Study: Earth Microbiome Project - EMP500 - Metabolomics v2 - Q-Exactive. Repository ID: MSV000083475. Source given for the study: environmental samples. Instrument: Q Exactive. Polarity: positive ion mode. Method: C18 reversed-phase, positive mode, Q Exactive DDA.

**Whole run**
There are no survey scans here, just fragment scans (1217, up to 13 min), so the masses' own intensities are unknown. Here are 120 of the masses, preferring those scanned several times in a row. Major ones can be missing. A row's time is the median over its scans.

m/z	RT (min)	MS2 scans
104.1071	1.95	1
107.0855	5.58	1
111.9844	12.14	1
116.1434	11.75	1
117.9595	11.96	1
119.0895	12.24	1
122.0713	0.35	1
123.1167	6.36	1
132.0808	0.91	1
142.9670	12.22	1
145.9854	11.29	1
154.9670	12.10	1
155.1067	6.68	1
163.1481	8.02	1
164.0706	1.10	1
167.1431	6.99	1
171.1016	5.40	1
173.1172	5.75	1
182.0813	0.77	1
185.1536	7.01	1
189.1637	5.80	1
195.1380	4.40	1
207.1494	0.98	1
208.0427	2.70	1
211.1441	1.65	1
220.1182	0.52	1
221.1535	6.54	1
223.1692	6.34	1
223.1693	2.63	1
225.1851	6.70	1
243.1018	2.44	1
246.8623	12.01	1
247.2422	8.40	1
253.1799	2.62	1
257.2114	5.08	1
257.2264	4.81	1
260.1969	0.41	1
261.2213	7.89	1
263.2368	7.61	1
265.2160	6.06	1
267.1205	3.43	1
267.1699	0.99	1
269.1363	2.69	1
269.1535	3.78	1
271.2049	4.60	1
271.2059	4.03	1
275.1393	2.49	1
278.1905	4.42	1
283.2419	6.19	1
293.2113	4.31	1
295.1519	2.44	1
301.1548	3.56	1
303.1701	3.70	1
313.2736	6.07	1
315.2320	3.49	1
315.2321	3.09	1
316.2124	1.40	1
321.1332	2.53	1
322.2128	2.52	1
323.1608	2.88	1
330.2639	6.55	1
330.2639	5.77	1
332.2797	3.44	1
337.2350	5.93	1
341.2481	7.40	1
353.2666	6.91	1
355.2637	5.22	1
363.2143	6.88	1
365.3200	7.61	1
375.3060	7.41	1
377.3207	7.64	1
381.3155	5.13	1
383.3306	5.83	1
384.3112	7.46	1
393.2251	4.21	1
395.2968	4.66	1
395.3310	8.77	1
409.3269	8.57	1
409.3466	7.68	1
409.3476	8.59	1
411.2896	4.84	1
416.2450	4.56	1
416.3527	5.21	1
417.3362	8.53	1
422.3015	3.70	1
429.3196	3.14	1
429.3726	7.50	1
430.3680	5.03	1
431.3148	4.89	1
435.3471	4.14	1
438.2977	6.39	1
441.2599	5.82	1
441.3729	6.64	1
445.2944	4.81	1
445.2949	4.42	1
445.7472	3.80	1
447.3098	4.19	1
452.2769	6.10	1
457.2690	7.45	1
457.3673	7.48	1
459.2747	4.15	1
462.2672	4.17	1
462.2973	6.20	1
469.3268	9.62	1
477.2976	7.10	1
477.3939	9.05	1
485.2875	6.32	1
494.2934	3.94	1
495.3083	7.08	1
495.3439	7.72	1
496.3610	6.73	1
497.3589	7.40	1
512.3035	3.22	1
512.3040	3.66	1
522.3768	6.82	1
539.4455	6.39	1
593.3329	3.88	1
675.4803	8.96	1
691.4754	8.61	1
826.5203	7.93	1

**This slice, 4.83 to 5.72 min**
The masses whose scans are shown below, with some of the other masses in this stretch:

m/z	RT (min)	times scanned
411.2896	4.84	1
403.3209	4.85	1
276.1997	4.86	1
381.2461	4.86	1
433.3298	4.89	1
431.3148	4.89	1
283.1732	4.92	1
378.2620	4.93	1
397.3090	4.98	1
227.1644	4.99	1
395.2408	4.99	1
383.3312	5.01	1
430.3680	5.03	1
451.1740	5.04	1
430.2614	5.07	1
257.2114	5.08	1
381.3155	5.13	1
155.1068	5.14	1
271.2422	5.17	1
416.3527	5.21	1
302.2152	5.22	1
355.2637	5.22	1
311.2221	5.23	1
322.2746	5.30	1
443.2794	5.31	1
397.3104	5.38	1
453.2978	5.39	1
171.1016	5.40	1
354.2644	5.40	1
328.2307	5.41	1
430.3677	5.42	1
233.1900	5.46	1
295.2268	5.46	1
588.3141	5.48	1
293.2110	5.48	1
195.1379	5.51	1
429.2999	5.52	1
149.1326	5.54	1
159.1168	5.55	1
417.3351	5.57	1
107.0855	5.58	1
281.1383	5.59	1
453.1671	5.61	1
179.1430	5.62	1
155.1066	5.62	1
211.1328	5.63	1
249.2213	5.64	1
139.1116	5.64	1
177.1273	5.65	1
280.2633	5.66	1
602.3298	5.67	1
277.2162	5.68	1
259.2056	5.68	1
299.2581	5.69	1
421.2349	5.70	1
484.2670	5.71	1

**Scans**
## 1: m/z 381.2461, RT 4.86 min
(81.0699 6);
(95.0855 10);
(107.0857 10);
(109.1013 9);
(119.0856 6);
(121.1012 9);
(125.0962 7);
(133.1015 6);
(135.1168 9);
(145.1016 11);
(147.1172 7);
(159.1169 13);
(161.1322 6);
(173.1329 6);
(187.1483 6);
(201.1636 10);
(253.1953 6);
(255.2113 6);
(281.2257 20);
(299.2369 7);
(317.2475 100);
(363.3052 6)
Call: Best ion formula, uncertain: C22H37O3S+.
Assigned peaks: 81.0699 = C6H9+; 95.0855 = C7H11+; 107.0857 = C8H11+; 109.1013 = C8H13+; 119.0856 = C9H11+; 125.0962 = C8H13O+; 145.1016 = C11H13+; 147.1172 = C11H15+; 159.1169 = C12H15+; 161.1322 = C12H17+; 173.1329 = C13H17+; 187.1483 = C14H19+; 201.1636 = C15H21+; 253.1953 = C19H25+; 255.2113 = C19H27+; 281.2257 = C21H29+; 299.2369 = C21H31O+; 317.2475 = C21H33O2+ loss of CH4OS

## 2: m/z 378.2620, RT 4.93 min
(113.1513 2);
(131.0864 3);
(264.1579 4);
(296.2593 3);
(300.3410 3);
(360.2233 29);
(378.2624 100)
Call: Best ion formula, uncertain: C20H37NNaO4+. This scan alone may not settle the call.

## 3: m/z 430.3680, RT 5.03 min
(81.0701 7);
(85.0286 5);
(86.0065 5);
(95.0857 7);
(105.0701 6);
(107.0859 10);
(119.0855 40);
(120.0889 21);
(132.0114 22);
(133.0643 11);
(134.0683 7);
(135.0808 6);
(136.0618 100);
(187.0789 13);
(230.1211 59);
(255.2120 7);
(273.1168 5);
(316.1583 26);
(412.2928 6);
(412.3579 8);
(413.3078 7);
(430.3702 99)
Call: Best ion formula, uncertain: C28H48NO2+. Some main peaks are unassigned, so the spectrum may be mixed.

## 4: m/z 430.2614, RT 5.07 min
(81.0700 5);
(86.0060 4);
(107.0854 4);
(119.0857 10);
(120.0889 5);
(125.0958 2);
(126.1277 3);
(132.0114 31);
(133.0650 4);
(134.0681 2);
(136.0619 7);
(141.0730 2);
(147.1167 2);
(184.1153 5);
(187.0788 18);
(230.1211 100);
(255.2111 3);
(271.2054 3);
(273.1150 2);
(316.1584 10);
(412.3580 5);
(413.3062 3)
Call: Small ions: 136.0619 C5H6N5+, 119.0857 C9H11+, 81.0700 C6H9+. Tentative formulas, best first: C22H40NO5S+ 0.36.

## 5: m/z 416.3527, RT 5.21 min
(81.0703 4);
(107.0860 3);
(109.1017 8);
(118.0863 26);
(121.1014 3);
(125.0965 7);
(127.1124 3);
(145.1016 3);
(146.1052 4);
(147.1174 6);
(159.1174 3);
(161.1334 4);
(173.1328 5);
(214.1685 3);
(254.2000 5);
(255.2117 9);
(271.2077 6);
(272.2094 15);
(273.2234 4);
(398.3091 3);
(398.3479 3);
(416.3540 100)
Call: Tentatively Tomatidine, CC1CCC2(NC1)OC1CC3C4CCC5CC(O)CCC5(C)C4CCC3(C)C1C2C (C27H45NO2, [M+H]+). Likely class: Steroids and steroid derivatives.
Ranked candidates for C27H45NO2 [M+H]+: Tomatidine, CC1CCC2(NC1)OC1CC3C4CCC5CC(O)CCC5(C)C4CCC3(C)C1C2C 0.58; C=C(CN)CCC1OC2CC3C4CCC5CC(O)CCC5(C)C4CCC3(C)C2C1C 0.04; other 0.38
Assigned peaks: 81.0703 = C6H9+; 107.0860 = C8H11+; 109.1017 = C8H13+; 118.0863 = C5H12NO2+; 125.0965 = C8H13O+; 127.1124 = C8H15O+; 145.1016 = C11H13+; 147.1174 = C11H15+; 159.1174 = C12H15+; 161.1334 = C12H17+; 173.1328 = C13H17+; 255.2117 = C19H27+; 416.3540 = C27H46NO2+ (precursor)

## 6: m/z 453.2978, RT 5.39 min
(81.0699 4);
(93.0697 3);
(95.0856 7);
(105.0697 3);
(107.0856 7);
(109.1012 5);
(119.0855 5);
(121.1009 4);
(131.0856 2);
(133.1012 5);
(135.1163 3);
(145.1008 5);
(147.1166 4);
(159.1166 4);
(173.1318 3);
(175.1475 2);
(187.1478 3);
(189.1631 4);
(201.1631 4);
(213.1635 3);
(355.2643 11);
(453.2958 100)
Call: Best ion formula, uncertain: C27H42NaO4+. Another ion of the same compound would help confirm this.
Assigned peaks: 81.0699 = C6H9+; 93.0697 = C7H9+; 95.0856 = C7H11+; 105.0697 = C8H9+; 107.0856 = C8H11+; 109.1012 = C8H13+; 119.0855 = C9H11+; 131.0856 = C10H11+; 145.1008 = C11H13+; 147.1166 = C11H15+; 159.1166 = C12H15+; 173.1318 = C13H17+; 175.1475 = C13H19+; 187.1478 = C14H19+; 189.1631 = C14H21+; 201.1631 = C15H21+; 213.1635 = C16H21+; 355.2643 = C24H35O2+ loss of C3H7NaO2; 453.2958 = C27H42NaO4+ (precursor)

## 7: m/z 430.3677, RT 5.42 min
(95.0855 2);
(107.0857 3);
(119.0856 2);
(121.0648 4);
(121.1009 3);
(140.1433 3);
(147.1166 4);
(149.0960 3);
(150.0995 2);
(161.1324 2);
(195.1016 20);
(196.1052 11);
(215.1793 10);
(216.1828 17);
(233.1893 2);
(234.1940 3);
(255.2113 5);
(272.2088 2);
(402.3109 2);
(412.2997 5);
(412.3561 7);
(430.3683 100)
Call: Best ion formula, uncertain: C28H48NO2+.

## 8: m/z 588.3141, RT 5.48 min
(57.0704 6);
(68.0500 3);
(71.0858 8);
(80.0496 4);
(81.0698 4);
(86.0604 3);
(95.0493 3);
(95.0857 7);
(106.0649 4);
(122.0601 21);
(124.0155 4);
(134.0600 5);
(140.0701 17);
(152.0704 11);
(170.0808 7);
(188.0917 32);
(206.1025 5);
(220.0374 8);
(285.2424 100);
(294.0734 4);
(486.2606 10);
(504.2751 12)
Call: Best ion formula, uncertain: C25H51NO12P+.
Assigned peaks: 57.0704 = C4H9+; 71.0858 = C5H11+; 80.0496 = C5H6N+; 81.0698 = C6H9+; 95.0857 = C7H11+; 106.0649 = C7H8N+; 122.0601 = C7H8NO+; 124.0155 = C2H7NO3P+; 134.0600 = C8H8NO+; 140.0701 = C7H10NO2+; 152.0704 = C8H10NO2+; 170.0808 = C8H12NO3+; 188.0917 = C8H14NO4+; 206.1025 = C8H16NO5+; 220.0374 = C7H11NO5P+; 285.2424 = C17H33O3+; 486.2606 = C24H41NO7P+

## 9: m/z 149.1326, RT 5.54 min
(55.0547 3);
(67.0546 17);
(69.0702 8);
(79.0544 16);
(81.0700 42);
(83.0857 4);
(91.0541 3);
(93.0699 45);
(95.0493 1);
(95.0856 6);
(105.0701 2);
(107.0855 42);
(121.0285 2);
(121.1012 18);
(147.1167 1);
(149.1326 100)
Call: Ion formula C11H17+; adduct and structure open.
Assigned peaks: 55.0547 = C4H7+ loss of C7H10; 67.0546 = C5H7+ loss of C6H10; 69.0702 = C5H9+ loss of C6H8; 79.0544 = C6H7+ loss of C5H10; 81.0700 = C6H9+ loss of C5H8; 83.0857 = C6H11+ loss of C5H6; 91.0541 = C7H7+ loss of C4H10; 93.0699 = C7H9+ loss of C4H8; 95.0856 = C7H11+ loss of C4H6; 107.0855 = C8H11+ loss of C3H6; 149.1326 = C11H17+ (precursor)

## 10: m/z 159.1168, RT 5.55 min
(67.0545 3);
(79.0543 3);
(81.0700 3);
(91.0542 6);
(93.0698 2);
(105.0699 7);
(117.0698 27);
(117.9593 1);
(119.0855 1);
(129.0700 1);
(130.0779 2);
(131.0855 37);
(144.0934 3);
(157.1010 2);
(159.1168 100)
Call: Ion formula C12H15+; adduct and structure open.
Assigned peaks: 67.0545 = C5H7+ loss of C7H8; 79.0543 = C6H7+ loss of C6H8; 81.0700 = C6H9+ loss of C6H6; 91.0542 = C7H7+ loss of C5H8; 93.0698 = C7H9+ loss of C5H6; 105.0699 = C8H9+ loss of C4H6; 117.0698 = C9H9+ loss of C3H6; 131.0855 = C10H11+ loss of C2H4; 159.1168 = C12H15+ (precursor)

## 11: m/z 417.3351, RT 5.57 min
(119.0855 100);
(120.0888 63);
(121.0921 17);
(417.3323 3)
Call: Ion C27H45O3+, likely [M+H]+ of C27H44O3; structure open. Likely class: Steroids and steroid derivatives.
Assigned peaks: 119.0855 = C9H11+; 417.3323 = C27H45O3+ (precursor)

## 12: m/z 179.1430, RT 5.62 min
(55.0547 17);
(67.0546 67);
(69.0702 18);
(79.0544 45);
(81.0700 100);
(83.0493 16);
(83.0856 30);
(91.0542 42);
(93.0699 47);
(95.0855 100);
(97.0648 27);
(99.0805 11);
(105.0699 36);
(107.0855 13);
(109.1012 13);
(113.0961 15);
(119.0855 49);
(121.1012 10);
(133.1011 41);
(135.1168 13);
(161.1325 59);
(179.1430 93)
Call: Ion formula C12H19O+; adduct and structure open.
Assigned peaks: 55.0547 = C4H7+; 67.0546 = C5H7+; 69.0702 = C5H9+; 79.0544 = C6H7+; 81.0700 = C6H9+ loss of C6H10O; 83.0493 = C5H7O+ loss of C7H12; 83.0856 = C6H11+ loss of C6H8O; 91.0542 = C7H7+ loss of C5H12O; 93.0699 = C7H9+ loss of C5H10O; 95.0855 = C7H11+ loss of C5H8O; 97.0648 = C6H9O+ loss of C6H10; 99.0805 = C6H11O+ loss of C6H8; 105.0699 = C8H9+ loss of C4H10O; 107.0855 = C8H11+ loss of C4H8O; 109.1012 = C8H13+ loss of C4H6O; 113.0961 = C7H13O+ loss of C5H6; 119.0855 = C9H11+ loss of C3H8O; 161.1325 = C12H17+ loss of H2O; 179.1430 = C12H19O+ (precursor)

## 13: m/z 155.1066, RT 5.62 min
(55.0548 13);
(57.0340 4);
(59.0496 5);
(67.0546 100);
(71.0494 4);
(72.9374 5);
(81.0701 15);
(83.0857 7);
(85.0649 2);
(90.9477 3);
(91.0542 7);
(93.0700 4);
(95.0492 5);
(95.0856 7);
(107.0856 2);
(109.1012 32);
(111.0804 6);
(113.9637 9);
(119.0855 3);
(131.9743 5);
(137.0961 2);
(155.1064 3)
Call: Ion C9H15O2+, likely [M+H]+ of C9H14O2; structure open.
Assigned peaks: 55.0548 = C4H7+; 59.0496 = C3H7O+ loss of C6H8O; 67.0546 = C5H7+ loss of C4H8O2; 81.0701 = C6H9+ loss of C3H6O2; 83.0857 = C6H11+ loss of C3H4O2; 91.0542 = C7H7+; 95.0492 = C6H7O+ loss of C3H8O; 95.0856 = C7H11+ loss of C2H4O2; 109.1012 = C8H13+ loss of CH2O2; 111.0804 = C7H11O+ loss of C2H4O; 155.1064 = C9H15O2+ (precursor)

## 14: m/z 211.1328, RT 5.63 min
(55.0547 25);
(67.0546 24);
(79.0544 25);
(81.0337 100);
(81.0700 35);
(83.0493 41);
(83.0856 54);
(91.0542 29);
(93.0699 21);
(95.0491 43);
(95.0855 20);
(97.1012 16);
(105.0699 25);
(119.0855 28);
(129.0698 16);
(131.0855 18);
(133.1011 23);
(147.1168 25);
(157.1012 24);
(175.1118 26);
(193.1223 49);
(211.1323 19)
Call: Ion formula C12H19O3+; adduct and structure open.
Assigned peaks: 55.0547 = C4H7+; 67.0546 = C5H7+; 79.0544 = C6H7+; 81.0337 = C5H5O+; 81.0700 = C6H9+; 83.0493 = C5H7O+; 83.0856 = C6H11+; 91.0542 = C7H7+; 93.0699 = C7H9+; 95.0491 = C6H7O+; 95.0855 = C7H11+; 97.1012 = C7H13+; 105.0699 = C8H9+; 119.0855 = C9H11+ loss of C3H8O3; 129.0698 = C10H9+; 131.0855 = C10H11+; 147.1168 = C11H15+ loss of CH2O2 + H2O; 157.1012 = C12H13+ loss of 3 H2O; 175.1118 = C12H15O+ loss of 2 H2O; 193.1223 = C12H17O2+ loss of H2O; 211.1323 = C12H19O3+ (precursor)

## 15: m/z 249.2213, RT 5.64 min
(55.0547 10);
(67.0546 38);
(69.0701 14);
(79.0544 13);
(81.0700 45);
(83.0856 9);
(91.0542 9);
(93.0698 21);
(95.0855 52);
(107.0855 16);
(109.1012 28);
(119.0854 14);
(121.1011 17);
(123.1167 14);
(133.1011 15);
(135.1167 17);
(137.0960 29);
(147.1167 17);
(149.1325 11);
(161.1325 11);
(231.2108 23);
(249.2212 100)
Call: Ion formula C17H29O+; adduct and structure open.
Assigned peaks: 55.0547 = C4H7+; 67.0546 = C5H7+; 69.0701 = C5H9+; 79.0544 = C6H7+; 81.0700 = C6H9+; 83.0856 = C6H11+; 91.0542 = C7H7+; 93.0698 = C7H9+; 95.0855 = C7H11+; 107.0855 = C8H11+; 109.1012 = C8H13+; 119.0854 = C9H11+; 123.1167 = C9H15+; 137.0960 = C9H13O+; 147.1167 = C11H15+; 149.1325 = C11H17+; 161.1325 = C12H17+ loss of C5H12O; 231.2108 = C17H27+ loss of H2O; 249.2212 = C17H29O+ (precursor)

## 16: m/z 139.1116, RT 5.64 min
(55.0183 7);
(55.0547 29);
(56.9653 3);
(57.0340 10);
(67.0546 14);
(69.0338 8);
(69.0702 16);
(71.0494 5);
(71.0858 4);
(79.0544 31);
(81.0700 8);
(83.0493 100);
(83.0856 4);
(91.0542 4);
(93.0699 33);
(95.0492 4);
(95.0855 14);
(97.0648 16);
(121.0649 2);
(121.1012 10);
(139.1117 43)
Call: Ion formula C9H15O+; adduct and structure open.
Assigned peaks: 55.0183 = C3H3O+ loss of C6H12; 55.0547 = C4H7+ loss of C5H8O; 57.0340 = C3H5O+ loss of C6H10; 67.0546 = C5H7+ loss of C4H8O; 69.0338 = C4H5O+ loss of C5H10; 69.0702 = C5H9+ loss of C4H6O; 71.0494 = C4H7O+ loss of C5H8; 71.0858 = C5H11+ loss of C4H4O; 79.0544 = C6H7+ loss of C3H8O; 81.0700 = C6H9+ loss of C3H6O; 83.0493 = C5H7O+ loss of C4H8; 83.0856 = C6H11+ loss of C3H4O; 93.0699 = C7H9+ loss of C2H6O; 95.0855 = C7H11+ loss of C2H4O; 97.0648 = C6H9O+ loss of C3H6; 139.1117 = C9H15O+ (precursor)

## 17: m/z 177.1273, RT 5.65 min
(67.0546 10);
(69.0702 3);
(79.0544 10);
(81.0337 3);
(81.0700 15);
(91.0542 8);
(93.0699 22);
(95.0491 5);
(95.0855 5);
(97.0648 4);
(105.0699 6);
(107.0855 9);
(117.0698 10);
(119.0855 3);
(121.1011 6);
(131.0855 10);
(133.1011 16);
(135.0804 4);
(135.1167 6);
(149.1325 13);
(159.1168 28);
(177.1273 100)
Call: Ion formula C12H17O+; adduct and structure open.
Assigned peaks: 67.0546 = C5H7+; 69.0702 = C5H9+; 79.0544 = C6H7+ loss of C6H10O; 81.0337 = C5H5O+ loss of C7H12; 81.0700 = C6H9+ loss of C6H8O; 91.0542 = C7H7+ loss of C5H10O; 93.0699 = C7H9+ loss of C5H8O; 95.0491 = C6H7O+ loss of C6H10; 95.0855 = C7H11+ loss of C5H6O; 97.0648 = C6H9O+ loss of C6H8; 105.0699 = C8H9+ loss of C4H8O; 107.0855 = C8H11+ loss of C4H6O; 117.0698 = C9H9+ loss of C3H8O; 119.0855 = C9H11+ loss of C3H6O; 131.0855 = C10H11+ loss of C2H6O; 135.0804 = C9H11O+ loss of C3H6; 149.1325 = C11H17+ loss of CO; 159.1168 = C12H15+ loss of H2O; 177.1273 = C12H17O+ (precursor)

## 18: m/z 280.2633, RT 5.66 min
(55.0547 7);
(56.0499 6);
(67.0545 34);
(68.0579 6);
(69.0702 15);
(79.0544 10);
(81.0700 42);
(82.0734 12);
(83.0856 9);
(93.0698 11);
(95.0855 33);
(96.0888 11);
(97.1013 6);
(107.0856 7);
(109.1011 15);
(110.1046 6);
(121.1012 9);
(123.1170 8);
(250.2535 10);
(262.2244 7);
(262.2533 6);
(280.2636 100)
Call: Ion formula C18H34NO+; adduct and structure open.
Assigned peaks: 55.0547 = C4H7+; 56.0499 = C3H6N+; 67.0545 = C5H7+; 69.0702 = C5H9+; 79.0544 = C6H7+; 81.0700 = C6H9+; 83.0856 = C6H11+; 93.0698 = C7H9+; 95.0855 = C7H11+; 97.1013 = C7H13+; 107.0856 = C8H11+; 109.1011 = C8H13+; 123.1170 = C9H15+; 250.2535 = C17H32N+ loss of CH2O; 262.2533 = C18H32N+ loss of H2O; 280.2636 = C18H34NO+ (precursor)

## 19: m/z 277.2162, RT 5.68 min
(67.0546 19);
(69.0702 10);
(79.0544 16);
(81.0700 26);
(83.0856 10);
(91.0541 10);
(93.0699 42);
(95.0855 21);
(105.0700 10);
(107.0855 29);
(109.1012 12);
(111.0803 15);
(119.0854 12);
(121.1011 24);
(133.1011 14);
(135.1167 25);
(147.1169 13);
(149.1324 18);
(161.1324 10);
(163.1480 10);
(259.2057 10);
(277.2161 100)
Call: Ion formula C18H29O2+; adduct and structure open.
Assigned peaks: 67.0546 = C5H7+; 69.0702 = C5H9+; 79.0544 = C6H7+; 81.0700 = C6H9+; 83.0856 = C6H11+; 91.0541 = C7H7+; 93.0699 = C7H9+; 95.0855 = C7H11+; 105.0700 = C8H9+; 107.0855 = C8H11+; 109.1012 = C8H13+; 111.0803 = C7H11O+; 119.0854 = C9H11+; 147.1169 = C11H15+; 149.1324 = C11H17+; 161.1324 = C12H17+; 163.1480 = C12H19+; 259.2057 = C18H27O+ loss of H2O; 277.2161 = C18H29O2+ (precursor)

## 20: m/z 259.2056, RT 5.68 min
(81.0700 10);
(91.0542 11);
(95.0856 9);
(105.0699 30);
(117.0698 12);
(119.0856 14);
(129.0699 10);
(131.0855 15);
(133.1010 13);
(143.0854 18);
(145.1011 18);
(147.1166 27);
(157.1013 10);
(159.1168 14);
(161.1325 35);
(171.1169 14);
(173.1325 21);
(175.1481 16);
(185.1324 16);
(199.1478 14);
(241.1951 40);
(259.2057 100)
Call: Ion formula C18H27O+; adduct and structure open. Likely class: Fatty Acyls.
Assigned peaks: 81.0700 = C6H9+; 91.0542 = C7H7+; 95.0856 = C7H11+; 105.0699 = C8H9+; 117.0698 = C9H9+; 119.0856 = C9H11+; 129.0699 = C10H9+; 131.0855 = C10H11+; 143.0854 = C11H11+; 145.1011 = C11H13+; 147.1166 = C11H15+; 157.1013 = C12H13+; 159.1168 = C12H15+; 161.1325 = C12H17+ loss of C6H10O; 171.1169 = C13H15+ loss of C5H12O; 173.1325 = C13H17+ loss of C5H10O; 175.1481 = C13H19+ loss of C5H8O; 185.1324 = C14H17+ loss of C4H10O; 199.1478 = C15H19+ loss of C3H8O; 241.1951 = C18H25+ loss of H2O; 259.2057 = C18H27O+ (precursor)

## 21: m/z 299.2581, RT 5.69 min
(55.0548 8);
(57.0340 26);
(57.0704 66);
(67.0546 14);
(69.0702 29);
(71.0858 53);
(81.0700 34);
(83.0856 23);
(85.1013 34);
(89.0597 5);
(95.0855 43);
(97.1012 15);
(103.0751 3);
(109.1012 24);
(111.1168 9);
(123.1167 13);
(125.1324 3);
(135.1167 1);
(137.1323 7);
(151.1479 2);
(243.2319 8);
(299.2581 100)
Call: Ion formula C18H35O3+; adduct and structure open. Likely class: Glycerolipids.
Assigned peaks: 55.0548 = C4H7+; 57.0340 = C3H5O+; 57.0704 = C4H9+; 67.0546 = C5H7+; 69.0702 = C5H9+; 71.0858 = C5H11+; 81.0700 = C6H9+; 83.0856 = C6H11+; 85.1013 = C6H13+; 95.0855 = C7H11+; 97.1012 = C7H13+; 103.0751 = C5H11O2+; 109.1012 = C8H13+; 111.1168 = C8H15+; 123.1167 = C9H15+; 125.1324 = C9H17+; 137.1323 = C10H17+; 243.2319 = C15H31O2+ loss of C3H4O; 299.2581 = C18H35O3+ (precursor)

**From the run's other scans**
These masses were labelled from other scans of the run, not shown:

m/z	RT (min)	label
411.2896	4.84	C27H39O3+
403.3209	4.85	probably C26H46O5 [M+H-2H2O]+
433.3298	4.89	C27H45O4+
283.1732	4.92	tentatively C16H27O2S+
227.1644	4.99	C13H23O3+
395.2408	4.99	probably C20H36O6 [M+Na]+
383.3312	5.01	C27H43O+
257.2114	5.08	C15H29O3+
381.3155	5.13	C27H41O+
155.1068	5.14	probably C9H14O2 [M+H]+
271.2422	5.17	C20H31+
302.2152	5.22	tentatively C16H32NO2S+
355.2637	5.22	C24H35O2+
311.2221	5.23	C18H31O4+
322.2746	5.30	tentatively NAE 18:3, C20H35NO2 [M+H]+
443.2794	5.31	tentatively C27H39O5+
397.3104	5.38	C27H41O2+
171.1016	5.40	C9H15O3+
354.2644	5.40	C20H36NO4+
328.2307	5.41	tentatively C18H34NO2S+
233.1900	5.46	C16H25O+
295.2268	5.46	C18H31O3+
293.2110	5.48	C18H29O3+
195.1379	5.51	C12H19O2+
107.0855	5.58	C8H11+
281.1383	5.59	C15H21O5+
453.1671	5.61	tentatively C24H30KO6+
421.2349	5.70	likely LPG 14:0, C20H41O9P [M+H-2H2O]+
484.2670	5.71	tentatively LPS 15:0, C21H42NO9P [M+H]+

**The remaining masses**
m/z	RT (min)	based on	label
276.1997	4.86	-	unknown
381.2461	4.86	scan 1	tentatively C22H37O3S+
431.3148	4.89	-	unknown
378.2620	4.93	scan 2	tentatively C20H37NNaO4+
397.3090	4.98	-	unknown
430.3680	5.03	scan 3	tentatively C28H48NO2+ (the spectrum may be mixed)
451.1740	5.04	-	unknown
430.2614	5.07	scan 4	unknown
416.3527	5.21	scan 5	tentatively Tomatidine, C27H45NO2 [M+H]+
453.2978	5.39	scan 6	tentatively C27H42NaO4+
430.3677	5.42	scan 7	tentatively C28H48NO2+
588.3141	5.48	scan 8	tentatively C25H51NO12P+
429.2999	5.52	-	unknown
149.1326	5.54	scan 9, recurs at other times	C11H17+ (perhaps background, or a peak's tail)
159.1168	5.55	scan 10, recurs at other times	C12H15+ (perhaps background, or a peak's tail)
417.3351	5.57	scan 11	probably C27H44O3 [M+H]+
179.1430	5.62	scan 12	C12H19O+
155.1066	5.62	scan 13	probably C9H14O2 [M+H]+
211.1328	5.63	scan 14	C12H19O3+
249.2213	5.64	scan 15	C17H29O+
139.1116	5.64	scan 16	C9H15O+
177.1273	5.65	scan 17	C12H17O+
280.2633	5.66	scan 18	C18H34NO+
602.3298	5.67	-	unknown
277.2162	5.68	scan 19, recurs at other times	C18H29O2+ (perhaps background, or a peak's tail)
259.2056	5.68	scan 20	C18H27O+
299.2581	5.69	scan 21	C18H35O3+